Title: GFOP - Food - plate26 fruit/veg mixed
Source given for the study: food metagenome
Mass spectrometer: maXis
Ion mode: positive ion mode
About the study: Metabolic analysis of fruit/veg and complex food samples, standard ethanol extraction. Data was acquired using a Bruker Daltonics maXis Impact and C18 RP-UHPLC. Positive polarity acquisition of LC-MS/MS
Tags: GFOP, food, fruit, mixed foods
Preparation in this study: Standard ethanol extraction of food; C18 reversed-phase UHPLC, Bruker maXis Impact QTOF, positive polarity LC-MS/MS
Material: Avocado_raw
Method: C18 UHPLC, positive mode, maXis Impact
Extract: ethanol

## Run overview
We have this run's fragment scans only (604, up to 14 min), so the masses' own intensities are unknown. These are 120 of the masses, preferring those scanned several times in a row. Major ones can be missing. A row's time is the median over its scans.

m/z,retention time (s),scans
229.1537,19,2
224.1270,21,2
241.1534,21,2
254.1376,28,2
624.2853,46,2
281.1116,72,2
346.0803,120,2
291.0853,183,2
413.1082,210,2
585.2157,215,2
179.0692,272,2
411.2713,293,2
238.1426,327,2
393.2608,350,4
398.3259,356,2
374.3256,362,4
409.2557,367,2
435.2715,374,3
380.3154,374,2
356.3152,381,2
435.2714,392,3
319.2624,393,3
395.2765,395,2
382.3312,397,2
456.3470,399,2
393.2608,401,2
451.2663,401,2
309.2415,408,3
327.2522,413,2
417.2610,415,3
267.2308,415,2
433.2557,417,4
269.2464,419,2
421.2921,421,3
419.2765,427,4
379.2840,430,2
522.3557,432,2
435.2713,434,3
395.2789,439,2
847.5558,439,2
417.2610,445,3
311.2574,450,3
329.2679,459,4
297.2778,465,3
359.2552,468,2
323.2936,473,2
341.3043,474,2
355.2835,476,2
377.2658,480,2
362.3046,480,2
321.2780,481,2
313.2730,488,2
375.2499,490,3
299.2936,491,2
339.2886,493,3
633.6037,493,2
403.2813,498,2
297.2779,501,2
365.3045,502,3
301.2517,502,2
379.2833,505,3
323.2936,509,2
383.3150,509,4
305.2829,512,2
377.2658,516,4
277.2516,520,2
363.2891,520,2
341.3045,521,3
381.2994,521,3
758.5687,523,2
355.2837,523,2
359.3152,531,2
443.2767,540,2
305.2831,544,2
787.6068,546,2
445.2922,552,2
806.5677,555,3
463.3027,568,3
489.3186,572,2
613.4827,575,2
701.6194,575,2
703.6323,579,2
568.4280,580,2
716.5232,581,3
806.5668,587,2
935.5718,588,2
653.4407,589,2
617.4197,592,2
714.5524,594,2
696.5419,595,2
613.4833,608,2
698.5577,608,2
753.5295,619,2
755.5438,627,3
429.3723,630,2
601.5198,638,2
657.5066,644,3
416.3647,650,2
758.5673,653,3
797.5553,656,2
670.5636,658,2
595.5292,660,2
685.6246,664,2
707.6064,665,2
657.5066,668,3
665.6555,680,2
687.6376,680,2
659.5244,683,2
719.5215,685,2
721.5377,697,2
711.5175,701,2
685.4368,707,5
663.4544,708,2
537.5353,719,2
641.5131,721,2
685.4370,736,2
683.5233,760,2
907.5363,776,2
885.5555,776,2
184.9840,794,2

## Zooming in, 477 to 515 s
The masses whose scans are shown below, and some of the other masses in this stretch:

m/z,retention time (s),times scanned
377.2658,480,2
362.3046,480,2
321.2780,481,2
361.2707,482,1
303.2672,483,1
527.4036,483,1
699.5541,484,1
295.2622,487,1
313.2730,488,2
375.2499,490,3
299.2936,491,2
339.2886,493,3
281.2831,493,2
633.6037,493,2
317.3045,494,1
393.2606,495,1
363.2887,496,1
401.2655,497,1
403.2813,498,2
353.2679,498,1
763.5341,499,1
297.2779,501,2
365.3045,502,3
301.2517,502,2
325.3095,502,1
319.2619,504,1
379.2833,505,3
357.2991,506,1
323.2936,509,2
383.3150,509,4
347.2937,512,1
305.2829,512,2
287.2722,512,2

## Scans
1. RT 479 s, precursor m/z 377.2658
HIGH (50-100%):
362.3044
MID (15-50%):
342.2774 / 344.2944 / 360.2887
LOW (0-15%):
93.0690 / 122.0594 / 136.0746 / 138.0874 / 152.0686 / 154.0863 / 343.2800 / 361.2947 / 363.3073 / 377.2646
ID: Composition C21H38NaO4+; not identified further. This ion alone may not settle the call. Much of the strong signal is not assigned to this ion.

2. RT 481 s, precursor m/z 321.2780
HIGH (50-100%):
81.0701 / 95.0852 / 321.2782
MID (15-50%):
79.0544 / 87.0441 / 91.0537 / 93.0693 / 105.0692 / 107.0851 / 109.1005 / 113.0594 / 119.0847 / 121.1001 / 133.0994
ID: Composition C21H37O2+; not identified further.
Assigned peaks:
79.0544 = C6H7+
81.0701 = C6H9+
87.0441 = C4H7O2+
91.0537 = C7H7+
93.0693 = C7H9+
95.0852 = C7H11+
105.0692 = C8H9+
107.0851 = C8H11+
109.1005 = C8H13+
113.0594 = C6H9O2+
119.0847 = C9H11+
121.1001 = C9H13+
133.0994 = C10H13+
321.2782 = precursor

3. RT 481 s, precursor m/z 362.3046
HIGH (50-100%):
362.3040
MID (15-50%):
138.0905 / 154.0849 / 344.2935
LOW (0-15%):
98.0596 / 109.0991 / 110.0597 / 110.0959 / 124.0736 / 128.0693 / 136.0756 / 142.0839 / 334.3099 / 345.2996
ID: Composition C23H40NO2+; not identified further.
Assigned peaks:
98.0596 = C5H8NO+
110.0597 = C6H8NO+
110.0959 = C7H12N+
128.0693 = C6H10NO2+
136.0756 = C8H10NO+
138.0905 = C8H12NO+
154.0849 = C8H12NO2+
334.3099 = C22H40NO+ (loss of CO)
344.2935 = C23H38NO+ (loss of H2O)
362.3040 = precursor

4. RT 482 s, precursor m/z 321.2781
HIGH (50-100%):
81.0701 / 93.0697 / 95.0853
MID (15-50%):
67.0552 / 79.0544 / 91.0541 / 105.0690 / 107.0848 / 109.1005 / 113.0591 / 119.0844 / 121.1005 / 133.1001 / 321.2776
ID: Composition C21H37O2+; not identified further.
Assigned peaks:
79.0544 = C6H7+
81.0701 = C6H9+
91.0541 = C7H7+
93.0697 = C7H9+
95.0853 = C7H11+
105.0690 = C8H9+
107.0848 = C8H11+
109.1005 = C8H13+
113.0591 = C6H9O2+
119.0844 = C9H11+
121.1005 = C9H13+
133.1001 = C10H13+
321.2776 = precursor

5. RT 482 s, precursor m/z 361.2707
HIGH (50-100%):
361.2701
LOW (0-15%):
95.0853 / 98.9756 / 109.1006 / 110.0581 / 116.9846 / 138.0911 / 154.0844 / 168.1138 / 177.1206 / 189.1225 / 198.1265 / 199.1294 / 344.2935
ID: Composition C21H38NaO3+; not identified further. This ion alone may not settle the call.

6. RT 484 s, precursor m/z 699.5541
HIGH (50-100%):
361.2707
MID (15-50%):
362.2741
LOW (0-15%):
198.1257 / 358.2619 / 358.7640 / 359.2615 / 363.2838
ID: Ion formula probably C42H76NaO6+.
Assigned peaks:
363.2838 = C21H40NaO3+

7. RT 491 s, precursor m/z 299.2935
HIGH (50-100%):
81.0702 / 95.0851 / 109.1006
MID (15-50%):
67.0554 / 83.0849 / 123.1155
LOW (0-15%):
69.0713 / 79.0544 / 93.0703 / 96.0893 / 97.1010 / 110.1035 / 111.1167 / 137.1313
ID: Composition C19H39O2+; not identified further.
Assigned peaks:
79.0544 = C6H7+
81.0702 = C6H9+
83.0849 = C6H11+
93.0703 = C7H9+
95.0851 = C7H11+
97.1010 = C7H13+
109.1006 = C8H13+
111.1167 = C8H15+
123.1155 = C9H15+
137.1313 = C10H17+

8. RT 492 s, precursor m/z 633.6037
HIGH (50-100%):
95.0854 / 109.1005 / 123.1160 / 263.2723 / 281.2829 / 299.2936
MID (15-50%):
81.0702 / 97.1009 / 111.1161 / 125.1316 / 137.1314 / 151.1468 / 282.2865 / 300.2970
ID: By mass alone: 151.1468 C11H19+, 137.1314 C10H17+, 125.1316 C9H17+, 123.1160 C9H15+, 111.1161 C8H15+, 109.1005 C8H13+, 97.1009 C7H13+, 95.0854 C7H11+, 81.0702 C6H9+. No formula scored well. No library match.

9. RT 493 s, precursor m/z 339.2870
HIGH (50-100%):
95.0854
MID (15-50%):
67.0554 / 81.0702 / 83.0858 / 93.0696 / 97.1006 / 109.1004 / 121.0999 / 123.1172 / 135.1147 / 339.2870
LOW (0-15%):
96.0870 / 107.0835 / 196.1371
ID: Composition C21H39O3+; not identified further.
Assigned peaks:
81.0702 = C6H9+
83.0858 = C6H11+
93.0696 = C7H9+
95.0854 = C7H11+
97.1006 = C7H13+
109.1004 = C8H13+
121.0999 = C9H13+
123.1172 = C9H15+
339.2870 = precursor

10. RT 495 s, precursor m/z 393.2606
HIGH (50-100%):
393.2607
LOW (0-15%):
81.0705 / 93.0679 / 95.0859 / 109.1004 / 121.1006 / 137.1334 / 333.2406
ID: Ion formula probably C23H37O5+.
Assigned peaks:
81.0705 = C6H9+
95.0859 = C7H11+
109.1004 = C8H13+
121.1006 = C9H13+
333.2406 = C21H33O3+ (loss of C2H4O2)
393.2607 = precursor
Chance of each structure for C23H36O5 [M+H]+:
COC(=O)C1CCC2C3(C)CCCC(C)(C)C3CCC23C(OC(C)=O)OCC13: 14%
something else: 86%

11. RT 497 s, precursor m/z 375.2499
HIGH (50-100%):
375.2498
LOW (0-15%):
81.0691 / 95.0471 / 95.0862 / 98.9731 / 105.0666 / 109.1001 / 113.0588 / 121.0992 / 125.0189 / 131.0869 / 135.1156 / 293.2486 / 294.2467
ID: [M+Na]+ of C21H36O4; a weak lead is Persenone C, CCC=CCCCCCCCCCC=CC(=O)CC(O)COC(C)=O or something close to it. This ion alone may not settle the call.
Assigned peaks:
81.0691 = C6H9+
95.0471 = C4H8NaO+
109.1001 = C8H13+
113.0588 = C6H9O2+
135.1156 = C10H15+
375.2498 = precursor

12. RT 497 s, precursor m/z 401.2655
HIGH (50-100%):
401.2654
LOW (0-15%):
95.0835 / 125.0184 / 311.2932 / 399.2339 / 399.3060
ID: Composition C23H38NaO4+; not identified further. This ion alone may not settle the call.

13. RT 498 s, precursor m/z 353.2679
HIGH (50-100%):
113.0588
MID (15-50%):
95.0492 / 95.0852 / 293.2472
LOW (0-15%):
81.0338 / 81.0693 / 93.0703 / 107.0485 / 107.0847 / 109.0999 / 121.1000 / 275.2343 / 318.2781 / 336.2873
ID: [M+H]+ of C21H36O4; a weak lead is Persenone C, CCC=CCCCCCCCCCC=CC(=O)CC(O)COC(C)=O or something close to it.
Assigned peaks:
81.0338 = C5H5O+
81.0693 = C6H9+
93.0703 = C7H9+
95.0492 = C6H7O+
95.0852 = C7H11+
107.0485 = C7H7O+
107.0847 = C8H11+
109.0999 = C8H13+
113.0588 = C6H9O2+
121.1000 = C9H13+
275.2343 = C19H31O+ (loss of C2H6O3)
293.2472 = C19H33O2+ (loss of C2H4O2)

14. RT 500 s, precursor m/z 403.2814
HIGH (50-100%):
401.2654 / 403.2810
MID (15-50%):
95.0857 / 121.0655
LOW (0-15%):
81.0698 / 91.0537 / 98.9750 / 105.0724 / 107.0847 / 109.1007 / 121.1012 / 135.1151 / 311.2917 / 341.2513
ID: By mass alone: 121.1012 C9H13+, 109.1007 C8H13+, 107.0847 C8H11+, 95.0857 C7H11+, 91.0537 C7H7+, 81.0698 C6H9+. No formula scored well. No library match.

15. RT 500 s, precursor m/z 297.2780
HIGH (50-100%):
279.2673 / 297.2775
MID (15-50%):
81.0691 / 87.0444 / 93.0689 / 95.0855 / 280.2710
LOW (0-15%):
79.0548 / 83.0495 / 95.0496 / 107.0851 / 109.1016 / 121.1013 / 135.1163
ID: Ion C19H37O2+, likely [M+H]+ of C19H36O2; structure open.
Assigned peaks:
79.0548 = C6H7+
81.0691 = C6H9+
83.0495 = C5H7O+
87.0444 = C4H7O2+
93.0689 = C7H9+
95.0496 = C6H7O+
95.0855 = C7H11+
107.0851 = C8H11+
109.1016 = C8H13+
121.1013 = C9H13+
135.1163 = C10H15+
279.2673 = C19H35O+ (loss of H2O)
297.2775 = precursor

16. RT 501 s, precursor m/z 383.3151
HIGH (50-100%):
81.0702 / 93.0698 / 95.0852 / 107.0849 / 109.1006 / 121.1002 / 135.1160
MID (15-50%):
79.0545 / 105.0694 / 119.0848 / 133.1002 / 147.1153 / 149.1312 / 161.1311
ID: Ion C23H43O4+, likely [M+H]+ of C23H42O4; structure open.
Assigned peaks:
79.0545 = C6H7+
81.0702 = C6H9+
93.0698 = C7H9+
95.0852 = C7H11+
105.0694 = C8H9+
107.0849 = C8H11+
109.1006 = C8H13+
119.0848 = C9H11+
121.1002 = C9H13+
133.1002 = C10H13+
135.1160 = C10H15+
147.1153 = C11H15+
149.1312 = C11H17+
161.1311 = C12H17+

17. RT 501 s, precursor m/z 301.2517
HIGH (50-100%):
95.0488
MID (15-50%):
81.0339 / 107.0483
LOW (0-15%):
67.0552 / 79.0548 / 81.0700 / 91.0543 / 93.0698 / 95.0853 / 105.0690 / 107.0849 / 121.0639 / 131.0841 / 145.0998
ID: Composition C21H33O+; not identified further.
Assigned peaks:
79.0548 = C6H7+
81.0339 = C5H5O+
81.0700 = C6H9+
91.0543 = C7H7+
93.0698 = C7H9+
95.0488 = C6H7O+
95.0853 = C7H11+
105.0690 = C8H9+
107.0483 = C7H7O+
107.0849 = C8H11+
121.0639 = C8H9O+
131.0841 = C10H11+
145.0998 = C11H13+
Chance of each structure:
2-[(1E,8Z,11Z)-heptadeca-1,8,11-trienyl]furan, CCCCCC=CCC=CCCCCCC=Cc1ccco1 as [M+H]+: 44%
1,4-Epoxy-16-hydroxyheneicos-1,3,12,14-tetraene, CCCCCC(O)C=CC=CCCCCCCCc1ccco1 as [M+H-H2O]+: 9%
something else: 47%

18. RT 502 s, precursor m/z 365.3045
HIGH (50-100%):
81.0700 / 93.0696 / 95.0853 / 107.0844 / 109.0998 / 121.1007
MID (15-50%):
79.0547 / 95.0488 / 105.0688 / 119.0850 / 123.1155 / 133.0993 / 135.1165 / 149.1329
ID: Composition C23H41O3+; not identified further.
Assigned peaks:
79.0547 = C6H7+
81.0700 = C6H9+
93.0696 = C7H9+
95.0488 = C6H7O+
95.0853 = C7H11+
105.0688 = C8H9+
107.0844 = C8H11+
109.0998 = C8H13+
119.0850 = C9H11+
121.1007 = C9H13+
123.1155 = C9H15+
133.0993 = C10H13+
135.1165 = C10H15+

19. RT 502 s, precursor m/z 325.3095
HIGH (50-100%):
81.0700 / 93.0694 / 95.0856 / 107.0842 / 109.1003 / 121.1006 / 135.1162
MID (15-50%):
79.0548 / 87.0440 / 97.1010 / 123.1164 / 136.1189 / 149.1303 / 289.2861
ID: A weak lead: FA 21:1, C21H40O2, [M+H]+.
Assigned peaks:
79.0548 = C6H7+
81.0700 = C6H9+
87.0440 = C4H7O2+
93.0694 = C7H9+
95.0856 = C7H11+
97.1010 = C7H13+
107.0842 = C8H11+
109.1003 = C8H13+
121.1006 = C9H13+
123.1164 = C9H15+
135.1162 = C10H15+
289.2861 = C21H37+ (loss of 2 H2O)

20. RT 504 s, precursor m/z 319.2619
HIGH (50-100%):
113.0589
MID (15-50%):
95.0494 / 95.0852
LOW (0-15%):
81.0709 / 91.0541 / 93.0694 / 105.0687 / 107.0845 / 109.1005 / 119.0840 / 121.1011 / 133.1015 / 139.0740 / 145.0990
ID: Comes out with scan 15, and the two masses fit one molecule, C19H36O2, as [M+H]+ there and [M+Na]+ here. Going by this scan only: Composition C21H35O2+; not identified further.
Assigned peaks:
91.0541 = C7H7+
93.0694 = C7H9+
95.0494 = C6H7O+
95.0852 = C7H11+
105.0687 = C8H9+
107.0845 = C8H11+
109.1005 = C8H13+
113.0589 = C6H9O2+
119.0840 = C9H11+
121.1011 = C9H13+
133.1015 = C10H13+
139.0740 = C8H11O2+

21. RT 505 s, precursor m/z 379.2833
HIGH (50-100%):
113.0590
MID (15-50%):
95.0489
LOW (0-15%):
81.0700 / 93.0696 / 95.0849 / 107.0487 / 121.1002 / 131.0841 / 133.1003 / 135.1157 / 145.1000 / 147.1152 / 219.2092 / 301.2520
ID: Ion C21H40NaO4+, likely [M+Na]+ of C21H40O4; structure open. This ion alone may not settle the call.
Assigned peaks:
81.0700 = C6H9+
93.0696 = C7H9+
95.0489 = C6H7O+
95.0849 = C7H11+
107.0487 = C7H7O+
113.0590 = C6H9O2+
121.1002 = C9H13+
131.0841 = C10H11+
133.1003 = C10H13+
135.1157 = C10H15+
145.1000 = C11H13+
147.1152 = C11H15+
219.2092 = C16H27+
301.2520 = C21H33O+

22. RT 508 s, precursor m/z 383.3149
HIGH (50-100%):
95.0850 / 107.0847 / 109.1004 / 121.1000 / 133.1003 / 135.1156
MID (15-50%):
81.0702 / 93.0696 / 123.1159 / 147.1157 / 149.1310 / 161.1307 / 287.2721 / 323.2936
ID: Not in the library, but it fragments like Avocadene 2-acetate (C=CCCCCCCCCCCCC(O)CC(CO)OC(C)=O) offset by +54.0470 = +C4H6. So [M+H]+ of C23H42O4. The scaffold is a hypothesis.
Assigned peaks:
81.0702 = C6H9+
93.0696 = C7H9+
95.0850 = C7H11+
107.0847 = C8H11+
109.1004 = C8H13+
121.1000 = C9H13+
123.1159 = C9H15+
133.1003 = C10H13+
135.1156 = C10H15+
147.1157 = C11H15+
149.1310 = C11H17+
161.1307 = C12H17+
287.2721 = C21H35+
323.2936 = C21H39O2+ (loss of C2H4O2)

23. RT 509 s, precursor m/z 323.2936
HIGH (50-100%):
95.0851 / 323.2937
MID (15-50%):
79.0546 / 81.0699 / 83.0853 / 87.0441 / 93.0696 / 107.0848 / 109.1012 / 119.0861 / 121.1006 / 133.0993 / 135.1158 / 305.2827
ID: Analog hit: FA 20:2 | [M+H]+ | delta +14.0157 | +CH2. Likely C21H38O2, observed as [M+H]+. Probably one more CH2 (methylated form or homolog); the site is not known. The scaffold is a hypothesis.
Assigned peaks:
79.0546 = C6H7+
81.0699 = C6H9+
83.0853 = C6H11+
93.0696 = C7H9+
95.0851 = C7H11+
107.0848 = C8H11+
109.1012 = C8H13+
121.1006 = C9H13+
133.0993 = C10H13+
135.1158 = C10H15+
305.2827 = C21H37O+ (loss of H2O)
323.2937 = precursor

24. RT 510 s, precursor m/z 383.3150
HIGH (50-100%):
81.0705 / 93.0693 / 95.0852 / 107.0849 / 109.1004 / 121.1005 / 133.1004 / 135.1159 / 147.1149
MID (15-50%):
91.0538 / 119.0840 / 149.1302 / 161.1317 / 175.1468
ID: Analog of MG 18:3; mass difference +30.0470, +C2H6. Likely C23H42O4, observed as [M+H]+. Treat the relationship as a lead only.
Assigned peaks:
81.0705 = C6H9+
91.0538 = C7H7+
93.0693 = C7H9+
95.0852 = C7H11+
107.0849 = C8H11+
109.1004 = C8H13+
119.0840 = C9H11+
121.1005 = C9H13+
133.1004 = C10H13+
135.1159 = C10H15+
147.1149 = C11H15+
161.1317 = C12H17+
175.1468 = C13H19+

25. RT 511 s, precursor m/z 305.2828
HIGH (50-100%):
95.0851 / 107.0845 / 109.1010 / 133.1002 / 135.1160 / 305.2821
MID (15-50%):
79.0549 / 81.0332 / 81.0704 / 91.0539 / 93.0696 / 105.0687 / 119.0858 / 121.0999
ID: Comes out with scan 23, and the two masses fit one molecule, C21H38O2, as [M+H]+ there and [M+H-H2O]+ here. So this ion is probably C21H37O+.
Assigned peaks:
79.0549 = C6H7+
81.0332 = C5H5O+
81.0704 = C6H9+
91.0539 = C7H7+
93.0696 = C7H9+
95.0851 = C7H11+
105.0687 = C8H9+
107.0845 = C8H11+
109.1010 = C8H13+
119.0858 = C9H11+
121.0999 = C9H13+
133.1002 = C10H13+
135.1160 = C10H15+
305.2821 = precursor

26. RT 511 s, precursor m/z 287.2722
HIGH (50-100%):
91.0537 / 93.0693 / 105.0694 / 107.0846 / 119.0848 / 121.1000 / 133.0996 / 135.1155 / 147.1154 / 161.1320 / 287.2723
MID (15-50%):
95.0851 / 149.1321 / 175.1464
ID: Comes out with scan 23, and the two masses fit one molecule, C21H38O2, as [M+H]+ there and [M+H-2H2O]+ here. That would make the ion C21H35+.
Assigned peaks:
91.0537 = C7H7+
93.0693 = C7H9+
95.0851 = C7H11+
105.0694 = C8H9+
107.0846 = C8H11+
119.0848 = C9H11+
121.1000 = C9H13+
133.0996 = C10H13+
135.1155 = C10H15+
147.1154 = C11H15+
149.1321 = C11H17+
161.1320 = C12H17+
175.1464 = C13H19+
287.2723 = precursor

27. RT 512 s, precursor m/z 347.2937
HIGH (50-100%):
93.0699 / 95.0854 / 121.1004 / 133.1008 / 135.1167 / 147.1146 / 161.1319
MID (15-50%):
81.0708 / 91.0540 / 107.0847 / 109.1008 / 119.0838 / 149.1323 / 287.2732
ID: Comes out with scan 16, and the two masses fit one molecule, C23H42O4, as [M+H]+ there and [M+H-2H2O]+ here. So this ion is probably C23H39O2+.
Assigned peaks:
91.0540 = C7H7+
93.0699 = C7H9+
95.0854 = C7H11+
107.0847 = C8H11+
109.1008 = C8H13+
119.0838 = C9H11+
121.1004 = C9H13+
133.1008 = C10H13+
135.1167 = C10H15+
149.1323 = C11H17+
161.1319 = C12H17+
287.2732 = C21H35+ (loss of C2H4O2)

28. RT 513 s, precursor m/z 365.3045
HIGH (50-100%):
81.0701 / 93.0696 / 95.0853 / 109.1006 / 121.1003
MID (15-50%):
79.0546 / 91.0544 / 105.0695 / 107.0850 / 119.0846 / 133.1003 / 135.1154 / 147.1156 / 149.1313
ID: Composition C23H41O3+; not identified further.
Assigned peaks:
79.0546 = C6H7+
81.0701 = C6H9+
91.0544 = C7H7+
93.0696 = C7H9+
95.0853 = C7H11+
105.0695 = C8H9+
107.0850 = C8H11+
109.1006 = C8H13+
119.0846 = C9H11+
121.1003 = C9H13+
133.1003 = C10H13+
135.1154 = C10H15+
147.1156 = C11H15+
149.1313 = C11H17+

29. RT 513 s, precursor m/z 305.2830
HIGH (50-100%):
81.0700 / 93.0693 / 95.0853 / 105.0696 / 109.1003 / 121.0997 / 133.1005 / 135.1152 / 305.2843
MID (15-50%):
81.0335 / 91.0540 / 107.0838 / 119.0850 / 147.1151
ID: Comes out with scan 23, and together they fit one molecule, C21H38O2, as [M+H]+ there and [M+H-H2O]+ here. That would make the ion C21H37O+.
Assigned peaks:
81.0335 = C5H5O+
81.0700 = C6H9+
91.0540 = C7H7+
93.0693 = C7H9+
95.0853 = C7H11+
105.0696 = C8H9+
107.0838 = C8H11+
109.1003 = C8H13+
119.0850 = C9H11+
121.0997 = C9H13+
133.1005 = C10H13+
135.1152 = C10H15+
147.1151 = C11H15+
305.2843 = precursor

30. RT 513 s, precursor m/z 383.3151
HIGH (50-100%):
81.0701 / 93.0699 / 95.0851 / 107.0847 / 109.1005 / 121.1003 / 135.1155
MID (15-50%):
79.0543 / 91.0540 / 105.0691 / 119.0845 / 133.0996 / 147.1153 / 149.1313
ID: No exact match. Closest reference: MG 18:3 ([M+H]+ 353.2686), shifted by +30.0470 (+C2H6). That gives C23H42O4 ([M+H]+). The formula is firmer than the structure.
Assigned peaks:
79.0543 = C6H7+
81.0701 = C6H9+
91.0540 = C7H7+
93.0699 = C7H9+
95.0851 = C7H11+
105.0691 = C8H9+
107.0847 = C8H11+
109.1005 = C8H13+
119.0845 = C9H11+
121.1003 = C9H13+
133.0996 = C10H13+
135.1155 = C10H15+
147.1153 = C11H15+
149.1313 = C11H17+

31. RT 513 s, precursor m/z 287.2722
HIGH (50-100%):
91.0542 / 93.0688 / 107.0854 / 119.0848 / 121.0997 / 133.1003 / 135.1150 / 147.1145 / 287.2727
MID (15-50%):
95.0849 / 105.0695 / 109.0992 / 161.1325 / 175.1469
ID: Comes out with scan 23, and together they fit one molecule, C21H38O2, as [M+H]+ there and [M+H-2H2O]+ here. The ion is then C21H35+.
Assigned peaks:
91.0542 = C7H7+
93.0688 = C7H9+
95.0849 = C7H11+
105.0695 = C8H9+
107.0854 = C8H11+
119.0848 = C9H11+
121.0997 = C9H13+
133.1003 = C10H13+
135.1150 = C10H15+
161.1325 = C12H17+
175.1469 = C13H19+
287.2727 = precursor
Chance of each structure for C21H36O [M+H-H2O]+:
12-(2-hexylcyclopropyl)dodec-4-en-1-yn-3-ol, C#CC(O)C=CCCCCCCCC1CC1CCCCCC: 29%
henicosa-6,9,12-trien-2-one, CCCCCCCCC=CCC=CCC=CCCCC(C)=O: 7%
9S,10R-Epoxy-1,3Z,6Z-heneicosatriene, C=CC=CCC=CCC1OC1CCCCCCCCCCC: 5%
something else: 59%

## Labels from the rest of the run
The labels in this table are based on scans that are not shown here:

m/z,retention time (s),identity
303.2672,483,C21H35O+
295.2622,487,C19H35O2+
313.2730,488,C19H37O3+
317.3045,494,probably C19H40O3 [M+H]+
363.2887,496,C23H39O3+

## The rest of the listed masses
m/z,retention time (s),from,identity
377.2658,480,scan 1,probably C21H38NaO4+ (the spectrum may be mixed)
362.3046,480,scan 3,C23H40NO2+
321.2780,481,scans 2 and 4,C21H37O2+
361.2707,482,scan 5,probably C21H38NaO3+
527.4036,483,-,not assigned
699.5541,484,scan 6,tentatively C42H76NaO6+
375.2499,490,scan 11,"tentatively Persenone C or an isomer, C21H36O4 [M+Na]+"
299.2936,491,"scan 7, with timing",probably [M+H-H2O]+ of the molecule that gives 317.3045 (C19H40O3)
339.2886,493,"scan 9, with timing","C21H39O3+, though it may just be [M+Na]+ of the molecule that gives 317.3045 (C19H40O3)"
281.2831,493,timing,probably [M+H-2H2O]+ of the molecule that gives 317.3045 (C19H40O3)
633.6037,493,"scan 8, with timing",probably [2M+H]+ of the molecule that gives 317.3045 (C19H40O3)
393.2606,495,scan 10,tentatively C23H37O5+
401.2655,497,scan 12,probably C23H38NaO4+
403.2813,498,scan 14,not assigned
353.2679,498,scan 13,"tentatively Persenone C or an isomer, C21H36O4 [M+H]+"
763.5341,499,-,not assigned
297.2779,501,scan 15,probably C19H36O2 [M+H]+
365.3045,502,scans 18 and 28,C23H41O3+
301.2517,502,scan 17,C21H33O+
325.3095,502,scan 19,"tentatively FA 21:1, C21H40O2 [M+H]+"
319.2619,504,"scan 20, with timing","C21H35O2+, though it may just be [M+Na]+ of the molecule that gives 297.2779 (C19H36O2)"
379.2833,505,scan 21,probably C21H40O4 [M+Na]+
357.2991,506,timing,probably [M+H]+ of the molecule that gives 379.2833 (C21H40O4)
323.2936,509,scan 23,probably C21H38O2 [M+H]+
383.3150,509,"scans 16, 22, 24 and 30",probably C23H42O4 [M+H]+
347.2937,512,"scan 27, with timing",probably [M+H-2H2O]+ of the molecule that gives 383.3150 (C23H42O4)
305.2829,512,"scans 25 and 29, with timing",probably [M+H-H2O]+ of the molecule that gives 323.2936 (C21H38O2)
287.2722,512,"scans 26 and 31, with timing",probably [M+H-2H2O]+ of the molecule that gives 323.2936 (C21H38O2)

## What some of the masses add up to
- At 494 s, 4 masses probably come from one molecule, C19H40O3: 317.3045 [M+H]+, 299.2936 [M+H-H2O]+, 281.2831 [M+H-2H2O]+ and 633.6037 [2M+H]+.
- At 505 s, 2 masses probably come from one molecule, C21H40O4: 379.2833 [M+Na]+ and 357.2991 [M+H]+.
- At 509 s, 3 masses probably come from one molecule, C21H38O2: 323.2936 [M+H]+, 305.2829 [M+H-H2O]+ and 287.2722 [M+H-2H2O]+.
- At 509 s, 2 masses probably come from one molecule, C23H42O4: 383.3150 [M+H]+ and 347.2937 [M+H-2H2O]+.